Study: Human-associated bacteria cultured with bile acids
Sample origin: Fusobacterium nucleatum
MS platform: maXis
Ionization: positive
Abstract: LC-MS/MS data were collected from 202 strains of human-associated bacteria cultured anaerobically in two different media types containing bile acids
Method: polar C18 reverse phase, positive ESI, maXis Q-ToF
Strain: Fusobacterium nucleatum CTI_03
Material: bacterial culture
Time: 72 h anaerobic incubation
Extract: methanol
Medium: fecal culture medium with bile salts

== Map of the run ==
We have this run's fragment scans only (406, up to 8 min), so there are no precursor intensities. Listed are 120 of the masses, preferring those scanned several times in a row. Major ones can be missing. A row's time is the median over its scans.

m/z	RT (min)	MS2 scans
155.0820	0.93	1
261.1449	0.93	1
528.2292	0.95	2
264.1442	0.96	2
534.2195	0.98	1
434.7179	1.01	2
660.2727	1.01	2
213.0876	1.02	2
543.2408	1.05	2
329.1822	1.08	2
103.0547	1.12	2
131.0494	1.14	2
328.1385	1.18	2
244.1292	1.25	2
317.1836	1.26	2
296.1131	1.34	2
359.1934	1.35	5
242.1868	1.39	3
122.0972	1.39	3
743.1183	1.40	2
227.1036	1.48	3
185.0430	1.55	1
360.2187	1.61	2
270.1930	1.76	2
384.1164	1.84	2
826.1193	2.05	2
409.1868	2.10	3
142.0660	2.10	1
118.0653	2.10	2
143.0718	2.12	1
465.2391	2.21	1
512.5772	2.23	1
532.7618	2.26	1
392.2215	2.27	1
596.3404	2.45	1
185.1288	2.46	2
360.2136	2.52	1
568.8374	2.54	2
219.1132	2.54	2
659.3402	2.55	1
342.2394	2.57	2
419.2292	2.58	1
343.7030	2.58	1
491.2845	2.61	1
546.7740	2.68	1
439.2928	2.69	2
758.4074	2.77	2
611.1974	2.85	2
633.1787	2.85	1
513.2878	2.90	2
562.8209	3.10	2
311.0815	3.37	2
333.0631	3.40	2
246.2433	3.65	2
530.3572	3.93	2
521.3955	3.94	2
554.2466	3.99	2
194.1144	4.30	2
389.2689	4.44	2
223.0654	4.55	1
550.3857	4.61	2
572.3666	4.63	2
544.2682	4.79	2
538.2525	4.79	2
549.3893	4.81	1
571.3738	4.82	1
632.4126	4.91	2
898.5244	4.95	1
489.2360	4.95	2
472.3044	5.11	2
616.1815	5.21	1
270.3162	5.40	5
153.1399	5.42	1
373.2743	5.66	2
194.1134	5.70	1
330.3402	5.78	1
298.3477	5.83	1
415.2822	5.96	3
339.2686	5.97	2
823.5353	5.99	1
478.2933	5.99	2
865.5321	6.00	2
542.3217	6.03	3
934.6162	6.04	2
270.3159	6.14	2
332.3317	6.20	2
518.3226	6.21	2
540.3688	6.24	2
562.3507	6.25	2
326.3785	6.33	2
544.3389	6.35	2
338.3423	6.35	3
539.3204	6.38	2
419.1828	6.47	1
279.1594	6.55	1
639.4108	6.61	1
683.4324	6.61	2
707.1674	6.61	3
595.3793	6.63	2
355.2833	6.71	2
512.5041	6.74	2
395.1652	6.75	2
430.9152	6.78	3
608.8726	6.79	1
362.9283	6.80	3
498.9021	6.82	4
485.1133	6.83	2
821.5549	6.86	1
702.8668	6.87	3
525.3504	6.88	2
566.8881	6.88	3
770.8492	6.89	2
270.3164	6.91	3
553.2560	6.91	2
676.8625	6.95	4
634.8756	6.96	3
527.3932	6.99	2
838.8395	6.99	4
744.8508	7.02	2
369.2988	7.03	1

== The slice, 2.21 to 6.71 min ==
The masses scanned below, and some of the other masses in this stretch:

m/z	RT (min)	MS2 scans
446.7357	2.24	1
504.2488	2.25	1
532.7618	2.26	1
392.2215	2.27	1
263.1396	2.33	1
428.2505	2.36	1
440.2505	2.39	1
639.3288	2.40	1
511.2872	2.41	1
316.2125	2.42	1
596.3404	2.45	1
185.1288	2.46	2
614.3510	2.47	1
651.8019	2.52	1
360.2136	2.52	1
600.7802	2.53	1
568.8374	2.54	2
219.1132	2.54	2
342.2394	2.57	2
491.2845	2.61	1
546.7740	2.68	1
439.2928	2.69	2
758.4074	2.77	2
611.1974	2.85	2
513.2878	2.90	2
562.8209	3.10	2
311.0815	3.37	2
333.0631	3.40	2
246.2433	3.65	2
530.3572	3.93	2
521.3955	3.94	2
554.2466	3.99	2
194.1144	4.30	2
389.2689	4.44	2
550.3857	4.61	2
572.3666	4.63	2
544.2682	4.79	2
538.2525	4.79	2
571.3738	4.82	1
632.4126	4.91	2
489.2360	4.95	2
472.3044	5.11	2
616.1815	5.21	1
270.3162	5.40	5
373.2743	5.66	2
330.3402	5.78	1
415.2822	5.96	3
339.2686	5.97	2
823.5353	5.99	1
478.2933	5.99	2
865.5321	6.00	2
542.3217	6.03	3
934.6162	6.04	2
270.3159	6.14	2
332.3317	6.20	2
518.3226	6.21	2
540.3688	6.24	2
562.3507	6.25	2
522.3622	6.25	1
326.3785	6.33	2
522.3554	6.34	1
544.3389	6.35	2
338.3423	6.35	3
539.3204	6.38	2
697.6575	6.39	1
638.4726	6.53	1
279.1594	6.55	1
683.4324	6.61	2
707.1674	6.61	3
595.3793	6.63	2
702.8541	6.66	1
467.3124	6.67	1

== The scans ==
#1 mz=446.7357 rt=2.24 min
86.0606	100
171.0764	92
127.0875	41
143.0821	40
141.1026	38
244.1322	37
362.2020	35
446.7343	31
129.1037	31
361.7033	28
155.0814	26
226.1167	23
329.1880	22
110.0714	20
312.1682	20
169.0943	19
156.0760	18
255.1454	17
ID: Small ions: 171.0764 C7H11N2O3+, 127.0875 C6H11N2O+, 110.0714 C5H8N3+, 86.0606 C4H8NO+.

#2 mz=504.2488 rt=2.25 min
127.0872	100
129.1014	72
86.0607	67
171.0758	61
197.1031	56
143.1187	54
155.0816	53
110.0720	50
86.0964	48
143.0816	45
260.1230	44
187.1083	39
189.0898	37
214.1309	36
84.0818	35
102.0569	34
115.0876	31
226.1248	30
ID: Small ions: 143.1187 C7H15N2O+, 143.0816 C6H11N2O2+, 127.0872 C6H11N2O+, 115.0876 C5H11N2O+, 86.0964 C5H12N+, 86.0607 C4H8NO+, 84.0818 C5H10N+.

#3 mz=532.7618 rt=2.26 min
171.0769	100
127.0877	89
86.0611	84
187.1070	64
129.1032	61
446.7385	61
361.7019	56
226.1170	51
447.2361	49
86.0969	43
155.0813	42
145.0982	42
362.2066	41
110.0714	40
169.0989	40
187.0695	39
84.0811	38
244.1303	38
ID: Small ions: 171.0769 C7H11N2O3+, 129.1032 C6H13N2O+, 127.0877 C6H11N2O+, 110.0714 C5H8N3+, 86.0969 C5H12N+, 86.0611 C4H8NO+, 84.0811 C5H10N+.

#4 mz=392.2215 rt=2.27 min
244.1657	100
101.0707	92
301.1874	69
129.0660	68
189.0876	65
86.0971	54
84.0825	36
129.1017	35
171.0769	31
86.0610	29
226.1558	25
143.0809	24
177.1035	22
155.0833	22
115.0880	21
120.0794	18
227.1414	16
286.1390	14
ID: Candidate ion formulas, none certain: C17H34N3O5S+ 0.12. Small ions: 171.0769 C7H11N2O3+, 143.0809 C6H11N2O2+, 129.0660 C5H9N2O2+, 101.0707 C4H9N2O+, 86.0971 C5H12N+, 86.0610 C4H8NO+.

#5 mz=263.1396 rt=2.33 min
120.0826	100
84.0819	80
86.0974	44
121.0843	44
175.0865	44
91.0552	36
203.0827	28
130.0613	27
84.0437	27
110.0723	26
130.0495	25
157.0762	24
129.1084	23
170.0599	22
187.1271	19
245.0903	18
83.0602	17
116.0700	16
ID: Composition C14H19N2O3+; not identified further. A better scan would help confirm this.

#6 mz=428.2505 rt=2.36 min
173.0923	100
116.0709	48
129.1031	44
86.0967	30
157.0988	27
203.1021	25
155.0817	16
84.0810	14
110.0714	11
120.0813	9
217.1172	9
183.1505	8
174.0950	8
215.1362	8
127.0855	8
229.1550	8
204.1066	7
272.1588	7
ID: Ion C19H34N5O6+, likely [M+H]+ of C19H33N5O6; structure open.
Peak assignments: m/z 229.1550 C11H21N2O3+ | m/z 183.1505 C10H19N2O+ | m/z 173.0923 C7H13N2O3+ | m/z 155.0817 C7H11N2O2+ | m/z 129.1031 C6H13N2O+ | m/z 120.0813 C8H10N+ | m/z 116.0709 C5H10NO2+ | m/z 110.0714 C5H8N3+ | m/z 86.0967 C5H12N+ | m/z 84.0810 C5H10N+
Candidates for C19H33N5O6 [M+H]+, with the chance of each: CC(C)C(NC(=O)CN)C(=O)NC(C(=O)NCC(=O)N1CCCC1C(=O)O)C(C)C (in silico) 10% | other 90%

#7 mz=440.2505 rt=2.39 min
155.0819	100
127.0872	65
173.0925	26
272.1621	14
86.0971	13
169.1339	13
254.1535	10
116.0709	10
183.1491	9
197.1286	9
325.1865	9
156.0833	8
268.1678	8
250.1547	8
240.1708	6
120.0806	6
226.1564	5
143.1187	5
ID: Tentatively CC(C)CC(NC(=O)C1CCCN1C(=O)CN)C(=O)NCC(=O)N1CCCC1C(=O)O or a related isomer (C20H33N5O6, [M+H]+). Likely class: Polypeptides.
Peak assignments: m/z 325.1865 C15H25N4O4+ | m/z 272.1621 C12H22N3O4+ | m/z 254.1535 C17H20NO+ | m/z 250.1547 C13H20N3O2+ | m/z 240.1708 C12H22N3O2+ | m/z 226.1564 C11H20N3O2+ | m/z 197.1286 C10H17N2O2+ | m/z 183.1491 C10H19N2O+ | m/z 173.0925 C7H13N2O3+ | m/z 169.1339 C9H17N2O+ | m/z 155.0819 C7H11N2O2+ | m/z 143.1187 C7H15N2O+ | m/z 127.0872 C6H11N2O+ | m/z 120.0806 C8H10N+ | m/z 116.0709 C5H10NO2+ | m/z 86.0971 C5H12N+
Candidates for C20H33N5O6 [M+H]+, with the chance of each: CC(C)CC(NC(=O)C1CCCN1C(=O)CN)C(=O)NCC(=O)N1CCCC1C(=O)O 39% | CCC(C)C(NC(=O)C1CCCN1C(=O)CN)C(=O)NCC(=O)N1CCCC1C(=O)O 15% | other 46%

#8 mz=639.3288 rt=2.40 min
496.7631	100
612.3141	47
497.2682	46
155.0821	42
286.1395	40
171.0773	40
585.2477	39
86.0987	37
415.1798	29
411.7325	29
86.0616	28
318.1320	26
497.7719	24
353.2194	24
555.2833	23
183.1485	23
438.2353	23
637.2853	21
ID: No annotation.

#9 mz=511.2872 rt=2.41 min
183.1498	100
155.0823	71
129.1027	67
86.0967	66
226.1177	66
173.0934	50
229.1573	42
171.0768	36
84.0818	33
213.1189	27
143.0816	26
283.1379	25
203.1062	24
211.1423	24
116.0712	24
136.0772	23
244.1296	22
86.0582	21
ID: Ion formula probably C23H39N6O7+.
Peak assignments: m/z 244.1296 C10H18N3O4+ | m/z 229.1573 C14H19N3+• | m/z 213.1189 C5H17N4O5+ | m/z 211.1423 C9H17N5O+• | m/z 183.1498 C10H19N2O+ | m/z 173.0934 C7H13N2O3+ | m/z 171.0768 C7H11N2O3+ | m/z 155.0823 C7H11N2O2+ | m/z 143.0816 C6H11N2O2+ | m/z 129.1027 C6H13N2O+ | m/z 116.0712 C5H10NO2+ | m/z 86.0967 C5H12N+ | m/z 84.0818 C5H10N+

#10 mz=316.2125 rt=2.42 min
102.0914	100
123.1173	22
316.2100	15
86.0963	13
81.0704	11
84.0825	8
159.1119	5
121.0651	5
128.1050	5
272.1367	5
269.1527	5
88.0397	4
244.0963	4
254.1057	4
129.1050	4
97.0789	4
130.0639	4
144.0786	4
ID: Ion C16H30NO5+, likely [M+H]+ of C16H29NO5; structure open.
Peak assignments: m/z 316.2100 C16H30NO5+ (precursor) | m/z 123.1173 C9H15+ | m/z 121.0651 C8H9O+ | m/z 102.0914 C5H12NO+ | m/z 88.0397 C3H6NO2+ | m/z 86.0963 C5H12N+ | m/z 81.0704 C6H9+
Candidates for C16H29NO5 [M+H]+, with the chance of each: COC(=O)CCC(=O)OCCN1C(C)(C)CC(O)CC1(C)C 10% | CC1(C)CC(OC(=O)CCCC(=O)O)CC(C)(C)N1CCO (in silico) 4% | COC(=O)CCC(=O)OC1CC(C)(C)N(CCO)C(C)(C)C1 (in silico) 4% | other 82%

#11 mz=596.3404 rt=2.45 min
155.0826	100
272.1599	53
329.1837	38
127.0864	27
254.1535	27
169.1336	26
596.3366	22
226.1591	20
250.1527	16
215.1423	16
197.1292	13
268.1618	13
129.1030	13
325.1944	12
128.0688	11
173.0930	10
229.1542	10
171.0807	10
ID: Ion formula probably C27H46N7O8+.
Peak assignments: m/z 596.3366 C27H46N7O8+ (precursor) | m/z 329.1837 C14H25N4O5+ | m/z 268.1618 C8H22N5O5+ | m/z 254.1535 C17H20NO+ | m/z 226.1591 C16H20N+ | m/z 215.1423 C13H17N3+• | m/z 197.1292 C10H17N2O2+ | m/z 173.0930 C7H13N2O3+ | m/z 171.0807 C12H11O+ | m/z 169.1336 C9H17N2O+ | m/z 155.0826 C7H11N2O2+ | m/z 129.1030 C6H13N2O+ | m/z 127.0864 C6H11N2O+

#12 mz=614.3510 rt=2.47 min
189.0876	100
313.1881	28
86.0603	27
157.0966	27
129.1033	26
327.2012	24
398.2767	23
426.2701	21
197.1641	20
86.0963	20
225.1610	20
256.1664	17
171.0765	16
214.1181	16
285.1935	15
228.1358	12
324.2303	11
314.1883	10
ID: Ion C27H48N7O9+, likely [M+H]+ of C27H47N7O9; structure open.
Peak assignments: m/z 285.1935 C13H25N4O3+ | m/z 256.1664 C12H22N3O3+ | m/z 225.1610 C12H21N2O2+ | m/z 189.0876 C7H13N2O4+ | m/z 171.0765 C7H11N2O3+ | m/z 129.1033 C6H13N2O+ | m/z 86.0963 C5H12N+ | m/z 86.0603 C4H8NO+

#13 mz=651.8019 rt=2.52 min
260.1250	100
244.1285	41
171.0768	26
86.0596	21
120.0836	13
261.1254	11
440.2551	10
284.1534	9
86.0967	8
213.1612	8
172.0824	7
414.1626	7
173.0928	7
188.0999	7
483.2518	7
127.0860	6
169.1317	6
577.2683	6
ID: Small ions: 171.0768 C7H11N2O3+, 86.0967 C5H12N+, 86.0596 C4H8NO+.

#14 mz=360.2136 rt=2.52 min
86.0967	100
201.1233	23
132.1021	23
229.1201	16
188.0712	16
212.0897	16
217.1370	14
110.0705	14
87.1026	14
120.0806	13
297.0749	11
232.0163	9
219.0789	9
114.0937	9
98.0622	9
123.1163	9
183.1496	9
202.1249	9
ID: Ion C16H30N3O6+, likely [M+H]+ of C16H29N3O6; structure open. A better scan would help confirm this.
Peak assignments: m/z 229.1201 C10H17N2O4+ | m/z 201.1233 C9H17N2O3+ | m/z 188.0712 C11H10NO2+ | m/z 183.1496 C10H19N2O+ | m/z 132.1021 C6H14NO2+ | m/z 123.1163 C9H15+ | m/z 120.0806 C8H10N+ | m/z 86.0967 C5H12N+
Candidates for C16H29N3O6 [M+H]+, with the chance of each: Leu-Asp-Leu, CC(C)CC(N)C(=O)NC(CC(=O)O)C(=O)NC(CC(C)C)C(=O)O 16% | Asp-Leu-Leu, CC(C)CC(NC(=O)C(CC(C)C)NC(=O)C(N)CC(=O)O)C(=O)O 9% | Leu-Asp-Ile, CCC(C)C(NC(=O)C(CC(=O)O)NC(=O)C(N)CC(C)C)C(=O)O 6% | Ile-Asp-Leu, CCC(C)C(N)C(=O)NC(CC(=O)O)C(=O)NC(CC(C)C)C(=O)O 6% | Asp-Ile-Ile, CCC(C)C(NC(=O)C(NC(=O)C(N)CC(=O)O)C(C)CC)C(=O)O 5% | other 58%

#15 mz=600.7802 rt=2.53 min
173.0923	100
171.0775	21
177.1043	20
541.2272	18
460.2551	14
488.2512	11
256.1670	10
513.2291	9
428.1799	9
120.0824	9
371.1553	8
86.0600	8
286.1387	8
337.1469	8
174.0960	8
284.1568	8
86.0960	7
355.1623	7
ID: Small ions: 173.0923 C7H13N2O3+, 86.0960 C5H12N+, 86.0600 C4H8NO+.

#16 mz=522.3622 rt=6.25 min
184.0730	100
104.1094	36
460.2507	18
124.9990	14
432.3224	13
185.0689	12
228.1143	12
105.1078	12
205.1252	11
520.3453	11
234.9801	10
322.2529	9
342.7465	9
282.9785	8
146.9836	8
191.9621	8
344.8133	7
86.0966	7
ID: Small ions: 86.0966 C5H12N+.

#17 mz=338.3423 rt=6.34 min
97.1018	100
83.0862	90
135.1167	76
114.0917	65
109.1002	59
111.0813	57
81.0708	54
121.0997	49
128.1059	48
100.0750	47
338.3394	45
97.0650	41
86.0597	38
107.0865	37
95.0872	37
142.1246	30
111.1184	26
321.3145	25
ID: Ion C22H44NO+, likely [M+H]+ of C22H43NO; structure open. Likely class: Fatty Acyls.
Peak assignments: m/z 338.3394 C22H44NO+ (precursor) | m/z 321.3145 C22H41O+ (loss of NH3) | m/z 135.1167 C10H15+ | m/z 114.0917 C6H12NO+ | m/z 111.0813 C7H11O+ | m/z 107.0865 C8H11+ | m/z 100.0750 C5H10NO+ | m/z 97.1018 C7H13+ | m/z 97.0650 C6H9O+ | m/z 86.0597 C4H8NO+ | m/z 83.0862 C6H11+ | m/z 81.0708 C6H9+

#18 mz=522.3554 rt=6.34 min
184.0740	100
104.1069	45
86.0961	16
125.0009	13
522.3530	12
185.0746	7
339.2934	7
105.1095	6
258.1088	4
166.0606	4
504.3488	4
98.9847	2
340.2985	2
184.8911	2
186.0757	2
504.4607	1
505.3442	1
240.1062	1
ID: Level 3: LPC 18:1 | C26H52NO7P | [M+H]+.
Peak assignments: m/z 522.3530 C26H53NO7P+ (precursor) | m/z 184.0740 C5H15NO4P+ | m/z 125.0009 C2H6O4P+ | m/z 104.1069 C5H14NO+ | m/z 86.0961 C5H12N+

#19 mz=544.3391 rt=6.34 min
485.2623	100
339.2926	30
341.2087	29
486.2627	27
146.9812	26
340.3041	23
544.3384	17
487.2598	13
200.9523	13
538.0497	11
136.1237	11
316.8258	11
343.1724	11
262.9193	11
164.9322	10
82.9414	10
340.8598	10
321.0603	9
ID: Comes out with scan 18, and together they fit one molecule, C26H52NO7P, as [M+H]+ there and [M+Na]+ here. That would make the ion C26H52NNaO7P+.
Peak assignments: m/z 544.3384 C26H52NNaO7P+ (precursor) | m/z 485.2623 C23H43NaO7P+ (loss of C3H9N) | m/z 341.2087 C15H34O6P+ | m/z 339.2926 C24H37N+• | m/z 146.9812 C2H5NaO4P+

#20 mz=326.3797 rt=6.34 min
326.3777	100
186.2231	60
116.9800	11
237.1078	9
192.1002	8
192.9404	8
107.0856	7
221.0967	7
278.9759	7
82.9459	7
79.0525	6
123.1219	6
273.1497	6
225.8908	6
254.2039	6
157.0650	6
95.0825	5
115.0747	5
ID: Tentatively Didecyl-dimethylammonium, CCCCCCCCCC[N+](C)(C)CCCCCCCCCC or a related isomer (C22H48N, [M]+).

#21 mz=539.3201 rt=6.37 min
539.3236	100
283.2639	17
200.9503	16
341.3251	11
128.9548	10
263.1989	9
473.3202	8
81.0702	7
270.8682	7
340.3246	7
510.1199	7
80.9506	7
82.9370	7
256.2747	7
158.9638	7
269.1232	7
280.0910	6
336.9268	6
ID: Small ions: 81.0702 C6H9+.

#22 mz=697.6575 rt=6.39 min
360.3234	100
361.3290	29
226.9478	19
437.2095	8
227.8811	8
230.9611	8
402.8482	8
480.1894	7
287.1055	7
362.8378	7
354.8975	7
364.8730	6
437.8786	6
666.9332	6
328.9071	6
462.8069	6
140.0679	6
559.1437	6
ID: Comes out with scan 17, and the two masses fit one molecule, C22H43NO, as [M+H]+ there and [2M+Na]+ here. The ion is then C44H86N2NaO2+.
Peak assignments: m/z 360.3234 C22H43NNaO+ | m/z 140.0679 C5H11NNaO2+

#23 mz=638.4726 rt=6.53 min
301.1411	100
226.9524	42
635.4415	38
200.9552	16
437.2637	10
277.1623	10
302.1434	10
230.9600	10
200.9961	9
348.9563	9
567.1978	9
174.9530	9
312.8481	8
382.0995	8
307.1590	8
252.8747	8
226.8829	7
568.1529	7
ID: Ion formula probably C33H69NO8P+. A better scan would help confirm this.

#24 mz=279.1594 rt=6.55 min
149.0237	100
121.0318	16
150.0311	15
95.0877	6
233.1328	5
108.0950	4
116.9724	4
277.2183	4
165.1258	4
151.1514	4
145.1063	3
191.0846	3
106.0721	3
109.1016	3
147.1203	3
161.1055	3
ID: Ion C16H23O4+, likely [M+H]+ of C16H22O4; structure open.
Peak assignments: m/z 150.0311 C8H6O3+• | m/z 149.0237 C8H5O3+
Candidates for C16H22O4 [M+H]+, with the chance of each: Dibutyl phthalate, CCCCOC(=O)c1ccccc1C(=O)OCCCC 23% | Butyl isobutyl phthalate, CCCCOC(=O)c1ccccc1C(=O)OCC(C)C 15% | Diisobutyl phthalate, CC(C)COC(=O)c1ccccc1C(=O)OCC(C)C 7% | Octyl hydrogen phthalate, CCCCCCCCOC(=O)c1ccccc1C(=O)O 6% | other 49%

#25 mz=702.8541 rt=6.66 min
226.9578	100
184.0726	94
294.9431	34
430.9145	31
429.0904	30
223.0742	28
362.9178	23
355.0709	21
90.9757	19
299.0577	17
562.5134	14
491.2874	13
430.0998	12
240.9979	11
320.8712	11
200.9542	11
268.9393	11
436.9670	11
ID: Probably not a sample metabolite as such: salt cluster ion, C7H14O21P2Na9+. A better scan would help confirm this.

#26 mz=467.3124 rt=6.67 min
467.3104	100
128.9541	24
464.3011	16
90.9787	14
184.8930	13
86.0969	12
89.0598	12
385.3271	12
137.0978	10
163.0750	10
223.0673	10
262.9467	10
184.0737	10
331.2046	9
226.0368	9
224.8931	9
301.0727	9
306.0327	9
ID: Small ions: 89.0598 C4H9O2+, 86.0969 C5H12N+.

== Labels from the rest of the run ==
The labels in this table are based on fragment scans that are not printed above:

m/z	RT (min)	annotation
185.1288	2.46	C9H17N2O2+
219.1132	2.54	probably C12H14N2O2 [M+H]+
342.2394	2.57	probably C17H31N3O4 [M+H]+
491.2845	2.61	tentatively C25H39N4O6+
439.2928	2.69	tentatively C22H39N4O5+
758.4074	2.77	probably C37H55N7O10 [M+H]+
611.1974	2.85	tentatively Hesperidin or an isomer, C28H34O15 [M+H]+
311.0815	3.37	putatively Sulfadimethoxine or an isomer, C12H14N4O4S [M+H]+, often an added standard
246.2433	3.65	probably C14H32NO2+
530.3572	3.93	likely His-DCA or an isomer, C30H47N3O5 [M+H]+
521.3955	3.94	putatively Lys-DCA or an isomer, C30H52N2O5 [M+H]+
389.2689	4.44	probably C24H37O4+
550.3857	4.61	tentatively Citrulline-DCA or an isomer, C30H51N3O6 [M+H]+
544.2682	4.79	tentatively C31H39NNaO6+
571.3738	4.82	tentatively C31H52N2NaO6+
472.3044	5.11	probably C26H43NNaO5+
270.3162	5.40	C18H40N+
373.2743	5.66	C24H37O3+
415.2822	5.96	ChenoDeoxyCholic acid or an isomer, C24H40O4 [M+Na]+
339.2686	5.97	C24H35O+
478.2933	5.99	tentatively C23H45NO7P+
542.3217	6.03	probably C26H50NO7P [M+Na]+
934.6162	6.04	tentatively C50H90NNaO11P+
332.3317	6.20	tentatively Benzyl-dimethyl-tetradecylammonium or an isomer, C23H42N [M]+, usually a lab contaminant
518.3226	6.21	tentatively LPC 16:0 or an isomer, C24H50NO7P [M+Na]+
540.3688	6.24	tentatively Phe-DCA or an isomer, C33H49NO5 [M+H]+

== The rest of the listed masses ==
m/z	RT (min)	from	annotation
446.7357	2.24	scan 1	unknown
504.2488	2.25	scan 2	unknown
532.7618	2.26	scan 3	unknown
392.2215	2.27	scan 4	unknown
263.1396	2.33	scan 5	probably C14H19N2O3+
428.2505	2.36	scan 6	probably C19H33N5O6 [M+H]+
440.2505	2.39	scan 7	tentatively CC(C)CC(NC(=O)C1CCCN1C(=O)CN)C(=O)NCC(=O)N1CCCC1C(=O)O or an isomer, C20H33N5O6 [M+H]+
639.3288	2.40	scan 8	unknown
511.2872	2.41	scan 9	tentatively C23H39N6O7+
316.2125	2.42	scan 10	probably C16H29NO5 [M+H]+
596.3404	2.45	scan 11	tentatively C27H46N7O8+
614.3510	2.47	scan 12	probably C27H47N7O9 [M+H]+
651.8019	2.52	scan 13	unknown
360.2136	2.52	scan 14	probably C16H29N3O6 [M+H]+
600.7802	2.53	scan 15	unknown
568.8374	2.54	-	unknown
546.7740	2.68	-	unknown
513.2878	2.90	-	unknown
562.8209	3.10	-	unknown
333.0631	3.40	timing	probably [M+Na]+ of the molecule that gives 311.0815 (putatively Sulfadimethoxine or an isomer), often an added standard
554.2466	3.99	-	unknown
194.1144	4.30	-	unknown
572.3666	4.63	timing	probably [M+Na]+ of the molecule that gives 550.3857 (tentatively Citrulline-DCA or an isomer)
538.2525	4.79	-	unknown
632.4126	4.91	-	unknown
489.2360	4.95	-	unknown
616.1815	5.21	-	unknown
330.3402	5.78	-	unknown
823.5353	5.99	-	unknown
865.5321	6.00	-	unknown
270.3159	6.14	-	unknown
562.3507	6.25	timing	probably [M+Na]+ of the molecule that gives 540.3688 (tentatively Phe-DCA or an isomer)
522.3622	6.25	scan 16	unknown
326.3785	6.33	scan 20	tentatively Didecyl-dimethylammonium or an isomer, C22H48N [M]+, usually a lab contaminant
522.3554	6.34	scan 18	LPC 18:1, C26H52NO7P [M+H]+
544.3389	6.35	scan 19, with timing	probably [M+Na]+ of the molecule that gives 522.3554 (LPC 18:1)
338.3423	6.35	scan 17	probably C22H43NO [M+H]+
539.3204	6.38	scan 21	unknown
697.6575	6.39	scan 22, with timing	probably [2M+Na]+ of the molecule that gives 338.3423 (C22H43NO)
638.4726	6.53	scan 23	tentatively C33H69NO8P+
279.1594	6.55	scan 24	probably C16H22O4 [M+H]+
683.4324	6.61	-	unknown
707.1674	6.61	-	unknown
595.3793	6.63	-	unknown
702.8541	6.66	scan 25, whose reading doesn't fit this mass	unknown
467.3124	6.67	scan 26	unknown

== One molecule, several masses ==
- At 3.37 min, 2 masses probably come from one molecule, putatively Sulfadimethoxine or an isomer (C12H14N4O4S), often an added standard: 311.0815 [M+H]+ and 333.0631 [M+Na]+.
- At 4.61 min, 2 masses probably come from one molecule, tentatively Citrulline-DCA or an isomer (C30H51N3O6): 550.3857 [M+H]+ and 572.3666 [M+Na]+.
- At 6.24 min, 2 masses probably come from one molecule, tentatively Phe-DCA or an isomer (C33H49NO5): 540.3688 [M+H]+ and 562.3507 [M+Na]+.
- At 6.34 min, 2 masses probably come from one molecule, LPC 18:1 (C26H52NO7P): 522.3554 [M+H]+ and 544.3389 [M+Na]+.
- At 6.35 min, 2 masses probably come from one molecule, C22H43NO: 338.3423 [M+H]+ and 697.6575 [2M+Na]+.